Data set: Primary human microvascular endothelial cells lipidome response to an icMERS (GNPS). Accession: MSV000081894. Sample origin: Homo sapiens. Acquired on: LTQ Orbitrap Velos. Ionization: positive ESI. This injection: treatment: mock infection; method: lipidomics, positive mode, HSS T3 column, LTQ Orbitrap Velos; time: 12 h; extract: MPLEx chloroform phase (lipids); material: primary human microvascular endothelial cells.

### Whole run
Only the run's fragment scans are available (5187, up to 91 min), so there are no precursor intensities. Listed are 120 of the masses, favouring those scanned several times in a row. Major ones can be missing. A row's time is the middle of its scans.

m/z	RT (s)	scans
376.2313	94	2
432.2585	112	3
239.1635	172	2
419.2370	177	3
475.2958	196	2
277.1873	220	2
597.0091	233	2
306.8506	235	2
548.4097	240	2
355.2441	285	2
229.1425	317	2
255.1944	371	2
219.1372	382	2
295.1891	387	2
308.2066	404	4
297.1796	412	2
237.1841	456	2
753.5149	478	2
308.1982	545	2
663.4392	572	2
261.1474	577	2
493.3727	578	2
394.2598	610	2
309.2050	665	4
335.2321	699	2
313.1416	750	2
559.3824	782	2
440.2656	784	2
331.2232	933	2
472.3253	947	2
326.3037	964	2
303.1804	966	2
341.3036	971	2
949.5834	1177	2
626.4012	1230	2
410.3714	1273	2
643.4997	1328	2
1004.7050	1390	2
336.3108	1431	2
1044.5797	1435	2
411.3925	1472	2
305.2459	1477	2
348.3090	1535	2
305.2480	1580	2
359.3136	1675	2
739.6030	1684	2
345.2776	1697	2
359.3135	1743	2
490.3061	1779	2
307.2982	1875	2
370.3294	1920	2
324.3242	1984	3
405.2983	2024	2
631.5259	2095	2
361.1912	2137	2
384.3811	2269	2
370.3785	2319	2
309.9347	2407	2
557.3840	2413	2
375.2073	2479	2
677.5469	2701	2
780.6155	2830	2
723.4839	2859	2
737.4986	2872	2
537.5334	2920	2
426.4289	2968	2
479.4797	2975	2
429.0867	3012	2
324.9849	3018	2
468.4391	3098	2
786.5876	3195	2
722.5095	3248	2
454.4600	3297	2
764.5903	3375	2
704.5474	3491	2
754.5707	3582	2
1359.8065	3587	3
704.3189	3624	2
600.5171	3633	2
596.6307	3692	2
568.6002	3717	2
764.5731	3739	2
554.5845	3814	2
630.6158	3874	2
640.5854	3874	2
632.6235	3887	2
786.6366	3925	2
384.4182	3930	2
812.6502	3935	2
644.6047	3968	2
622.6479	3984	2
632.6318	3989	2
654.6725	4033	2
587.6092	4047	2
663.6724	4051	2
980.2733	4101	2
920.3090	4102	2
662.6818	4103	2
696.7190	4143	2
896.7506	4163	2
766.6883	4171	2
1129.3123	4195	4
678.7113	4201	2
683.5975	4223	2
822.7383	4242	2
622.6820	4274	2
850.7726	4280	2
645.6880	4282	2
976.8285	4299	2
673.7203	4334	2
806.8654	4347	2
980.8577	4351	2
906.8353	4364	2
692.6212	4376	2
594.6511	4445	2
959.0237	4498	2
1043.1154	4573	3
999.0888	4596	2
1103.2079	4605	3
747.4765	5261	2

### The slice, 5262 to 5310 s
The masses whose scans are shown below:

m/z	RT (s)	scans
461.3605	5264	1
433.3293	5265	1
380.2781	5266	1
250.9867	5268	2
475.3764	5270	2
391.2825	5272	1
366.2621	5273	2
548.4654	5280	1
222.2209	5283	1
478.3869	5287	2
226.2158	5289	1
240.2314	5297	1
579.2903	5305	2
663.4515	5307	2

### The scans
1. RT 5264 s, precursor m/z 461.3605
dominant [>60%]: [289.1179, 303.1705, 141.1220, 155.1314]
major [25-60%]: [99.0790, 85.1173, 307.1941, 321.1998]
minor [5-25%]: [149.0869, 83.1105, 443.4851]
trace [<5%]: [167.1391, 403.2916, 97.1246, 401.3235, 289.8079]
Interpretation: Tentative composition C29H49O4+. This ion alone may not settle the call. Some main peaks are unassigned, so the spectrum may be mixed.

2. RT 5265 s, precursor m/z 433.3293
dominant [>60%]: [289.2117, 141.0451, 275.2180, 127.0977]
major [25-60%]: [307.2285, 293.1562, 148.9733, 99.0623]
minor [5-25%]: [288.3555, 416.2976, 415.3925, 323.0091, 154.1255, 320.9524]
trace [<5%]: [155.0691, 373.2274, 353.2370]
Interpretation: Tentative composition C27H45O4+. A better scan would help confirm this. Some main peaks are unassigned, so the spectrum may be mixed.

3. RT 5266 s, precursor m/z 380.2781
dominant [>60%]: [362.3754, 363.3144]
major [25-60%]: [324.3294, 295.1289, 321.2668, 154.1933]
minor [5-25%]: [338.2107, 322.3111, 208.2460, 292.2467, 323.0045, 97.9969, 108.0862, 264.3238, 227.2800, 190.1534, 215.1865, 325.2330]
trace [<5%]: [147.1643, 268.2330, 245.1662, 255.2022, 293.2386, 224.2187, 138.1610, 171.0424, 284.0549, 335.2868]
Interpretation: Tentative composition C22H38NO4+. Some main peaks are unassigned, so the spectrum may be mixed.

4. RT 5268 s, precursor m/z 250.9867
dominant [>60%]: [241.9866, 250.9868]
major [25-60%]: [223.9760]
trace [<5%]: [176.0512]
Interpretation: Reads as inorganic or metal-containing ion. A better scan would help confirm this.

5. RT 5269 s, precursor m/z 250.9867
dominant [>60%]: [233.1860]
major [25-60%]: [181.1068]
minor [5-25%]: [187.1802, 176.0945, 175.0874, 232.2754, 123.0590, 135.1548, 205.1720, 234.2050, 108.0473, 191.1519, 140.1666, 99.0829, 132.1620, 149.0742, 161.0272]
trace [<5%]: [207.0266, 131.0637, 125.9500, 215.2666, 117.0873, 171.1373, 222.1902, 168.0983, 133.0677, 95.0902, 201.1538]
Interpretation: Reads as inorganic or metal-containing ion. A better scan would help confirm this.

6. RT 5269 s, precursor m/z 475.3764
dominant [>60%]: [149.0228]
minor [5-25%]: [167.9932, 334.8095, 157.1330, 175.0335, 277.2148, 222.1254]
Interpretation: Tentatively Diundecyl phthalate, CCCCCCCCCCCOC(=O)c1ccccc1C(=O)OCCCCCCCCCCC or a related isomer (C30H50O4, [M+H]+). Class: Benzene and substituted derivatives.
Annotated peaks:
277.2148 = C18H29O2+
149.0228 = C8H5O3+

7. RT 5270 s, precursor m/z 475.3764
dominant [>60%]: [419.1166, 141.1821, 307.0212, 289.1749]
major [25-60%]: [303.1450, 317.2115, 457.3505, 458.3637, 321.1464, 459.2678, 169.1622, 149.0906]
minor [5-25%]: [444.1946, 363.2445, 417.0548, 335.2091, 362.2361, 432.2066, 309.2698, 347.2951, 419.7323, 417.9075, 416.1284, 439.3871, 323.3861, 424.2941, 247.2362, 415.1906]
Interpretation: Tentative composition C30H51O4+. Some main peaks are unassigned, so the spectrum may be mixed.

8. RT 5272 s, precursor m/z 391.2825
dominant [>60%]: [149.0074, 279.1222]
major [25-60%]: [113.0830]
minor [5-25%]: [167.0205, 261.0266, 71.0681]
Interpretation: Tentative composition C24H39O4+. A better scan would help confirm this. Some main peaks are unassigned, so the spectrum may be mixed.

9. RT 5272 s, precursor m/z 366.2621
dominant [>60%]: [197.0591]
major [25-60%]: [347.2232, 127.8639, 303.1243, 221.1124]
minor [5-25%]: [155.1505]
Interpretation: Tentative composition C21H36NO4+. A better scan would help confirm this.

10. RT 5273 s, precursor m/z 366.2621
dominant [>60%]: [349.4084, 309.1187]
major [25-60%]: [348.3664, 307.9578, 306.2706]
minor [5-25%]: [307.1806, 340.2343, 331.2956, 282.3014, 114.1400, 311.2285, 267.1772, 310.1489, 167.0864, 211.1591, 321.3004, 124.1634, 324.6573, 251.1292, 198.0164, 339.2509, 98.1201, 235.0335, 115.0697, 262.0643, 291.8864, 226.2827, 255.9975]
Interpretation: Tentative composition C21H36NO4+. A better scan would help confirm this. Some main peaks are unassigned, so the spectrum may be mixed.

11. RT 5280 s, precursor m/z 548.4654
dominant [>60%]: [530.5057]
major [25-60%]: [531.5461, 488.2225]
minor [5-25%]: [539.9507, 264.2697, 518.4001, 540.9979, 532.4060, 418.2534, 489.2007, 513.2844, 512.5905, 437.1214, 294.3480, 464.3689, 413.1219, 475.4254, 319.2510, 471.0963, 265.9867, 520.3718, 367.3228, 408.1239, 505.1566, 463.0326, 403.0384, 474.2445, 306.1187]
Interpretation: Tentative composition C34H62NO4+. A better scan would help confirm this. Some main peaks are unassigned, so the spectrum may be mixed.

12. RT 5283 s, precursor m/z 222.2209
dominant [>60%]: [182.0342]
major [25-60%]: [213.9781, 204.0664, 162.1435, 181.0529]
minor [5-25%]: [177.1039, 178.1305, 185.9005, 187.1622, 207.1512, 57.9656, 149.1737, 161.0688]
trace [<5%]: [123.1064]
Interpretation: Tentative composition C15H28N+. A better scan would help confirm this. Some main peaks are unassigned, so the spectrum may be mixed.

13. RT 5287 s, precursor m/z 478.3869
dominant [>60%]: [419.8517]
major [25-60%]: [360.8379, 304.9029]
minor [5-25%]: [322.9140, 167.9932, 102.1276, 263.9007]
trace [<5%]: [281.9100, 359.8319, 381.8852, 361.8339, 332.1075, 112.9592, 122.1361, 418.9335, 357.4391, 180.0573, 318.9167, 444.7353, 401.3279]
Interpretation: Tentative composition C29H52NO4+. A better scan would help confirm this. Some main peaks are unassigned, so the spectrum may be mixed.

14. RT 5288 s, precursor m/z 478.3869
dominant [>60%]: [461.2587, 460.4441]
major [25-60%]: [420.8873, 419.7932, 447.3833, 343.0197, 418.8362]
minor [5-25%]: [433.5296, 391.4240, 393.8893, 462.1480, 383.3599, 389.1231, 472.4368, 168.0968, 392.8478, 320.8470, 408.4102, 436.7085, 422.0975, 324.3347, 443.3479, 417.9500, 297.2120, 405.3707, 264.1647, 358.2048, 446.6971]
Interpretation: Tentative composition C29H52NO4+. A better scan would help confirm this.

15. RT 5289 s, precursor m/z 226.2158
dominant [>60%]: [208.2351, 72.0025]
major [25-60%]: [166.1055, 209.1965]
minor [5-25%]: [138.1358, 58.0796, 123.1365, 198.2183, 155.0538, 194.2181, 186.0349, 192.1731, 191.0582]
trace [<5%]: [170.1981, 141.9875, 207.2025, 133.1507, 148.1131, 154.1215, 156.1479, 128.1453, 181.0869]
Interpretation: Tentative composition C14H28NO+. This ion alone may not settle the call. Some main peaks are unassigned, so the spectrum may be mixed.

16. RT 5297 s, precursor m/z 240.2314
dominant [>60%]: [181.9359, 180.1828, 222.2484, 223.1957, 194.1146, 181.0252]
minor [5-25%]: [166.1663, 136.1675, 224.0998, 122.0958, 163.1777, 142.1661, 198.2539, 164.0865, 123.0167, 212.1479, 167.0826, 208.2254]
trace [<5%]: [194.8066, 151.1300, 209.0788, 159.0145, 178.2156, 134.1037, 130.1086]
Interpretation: Tentative composition C15H30NO+. A better scan would help confirm this. Some main peaks are unassigned, so the spectrum may be mixed.

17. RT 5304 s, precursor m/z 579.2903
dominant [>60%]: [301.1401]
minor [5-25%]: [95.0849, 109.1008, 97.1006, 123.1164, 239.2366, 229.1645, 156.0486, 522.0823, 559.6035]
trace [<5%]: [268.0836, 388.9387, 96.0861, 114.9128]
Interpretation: Tentative composition C32H44NaO8+.
Annotated peaks:
301.1401 = C16H22NaO4+
239.2366 = C16H31O+
123.1164 = C9H15+
109.1008 = C8H13+
97.1006 = C7H13+
95.0849 = C7H11+

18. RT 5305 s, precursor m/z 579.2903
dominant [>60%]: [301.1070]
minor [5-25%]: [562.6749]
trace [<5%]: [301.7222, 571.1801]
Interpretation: Tentative composition C32H44NaO8+. A better scan would help confirm this.
Annotated peaks:
301.1070 = C17H17O5+

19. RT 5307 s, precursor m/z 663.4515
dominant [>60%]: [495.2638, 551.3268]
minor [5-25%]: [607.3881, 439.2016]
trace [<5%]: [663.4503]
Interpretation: [M+H]+ of C42H63O4P; probably Tris(2,4-di-tert-butylphenyl)phosphate, CC(C)(C)c1ccc(OP(=O)(Oc2ccc(C(C)(C)C)cc2C(C)(C)C)Oc2ccc(C(C)(C)C)cc2C(C)(C)C)c(C(C)(C)C)c1 or a near isomer. Class: Organic phosphoric acids and derivatives.
Ranked candidates for C42H63O4P [M+H]+:
Tris(2,4-di-tert-butylphenyl)phosphate, CC(C)(C)c1ccc(OP(=O)(Oc2ccc(C(C)(C)C)cc2C(C)(C)C)Oc2ccc(C(C)(C)C)cc2C(C)(C)C)c(C(C)(C)C)c1 0.43
tris(3,5-ditert-butylphenyl) phosphate, CC(C)(C)c1cc(OP(=O)(Oc2cc(C(C)(C)C)cc(C(C)(C)C)c2)Oc2cc(C(C)(C)C)cc(C(C)(C)C)c2)cc(C(C)(C)C)c1 0.04
something else 0.53
Annotated peaks:
663.4503 = C42H64O4P+ precursor
607.3881 = C38H56O4P+ (C4H8 lost)
551.3268 = C34H48O4P+
495.2638 = C30H40O4P+
439.2016 = C26H32O4P+

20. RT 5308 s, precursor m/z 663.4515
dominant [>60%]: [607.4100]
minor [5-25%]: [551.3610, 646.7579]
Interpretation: Ion formula C42H64O4P+; adduct and structure open. A better scan would help confirm this.

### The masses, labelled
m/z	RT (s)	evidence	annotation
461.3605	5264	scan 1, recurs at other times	tentatively C29H49O4+ (the spectrum may be mixed) (perhaps background, or a peak's tail)
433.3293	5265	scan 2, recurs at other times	tentatively C27H45O4+ (the spectrum may be mixed) (perhaps background, or a peak's tail)
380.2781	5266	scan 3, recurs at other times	tentatively C22H38NO4+ (the spectrum may be mixed) (perhaps background, or a peak's tail)
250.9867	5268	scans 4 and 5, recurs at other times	probably an inorganic or metal-containing ion (perhaps background, or a peak's tail)
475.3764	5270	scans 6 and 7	tentatively Diundecyl phthalate or an isomer, C30H50O4 [M+H]+, usually a lab contaminant
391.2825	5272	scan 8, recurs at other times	tentatively C24H39O4+ (the spectrum may be mixed) (perhaps background, or a peak's tail)
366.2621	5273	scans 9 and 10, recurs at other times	tentatively C21H36NO4+ (perhaps background, or a peak's tail)
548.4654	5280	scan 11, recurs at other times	tentatively C34H62NO4+ (the spectrum may be mixed) (perhaps background, or a peak's tail)
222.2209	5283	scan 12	tentatively C15H28N+ (the spectrum may be mixed)
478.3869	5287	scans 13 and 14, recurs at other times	tentatively C29H52NO4+ (the spectrum may be mixed) (perhaps background, or a peak's tail)
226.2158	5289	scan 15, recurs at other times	tentatively C14H28NO+ (the spectrum may be mixed) (perhaps background, or a peak's tail)
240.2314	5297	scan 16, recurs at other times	tentatively C15H30NO+ (the spectrum may be mixed) (perhaps background, or a peak's tail)
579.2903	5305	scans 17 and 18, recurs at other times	tentatively C32H44NaO8+ (perhaps background, or a peak's tail)
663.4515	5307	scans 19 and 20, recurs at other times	likely Tris(2,4-di-tert-butylphenyl)phosphate or an isomer, C42H63O4P [M+H]+, usually a lab contaminant (perhaps background, or a peak's tail)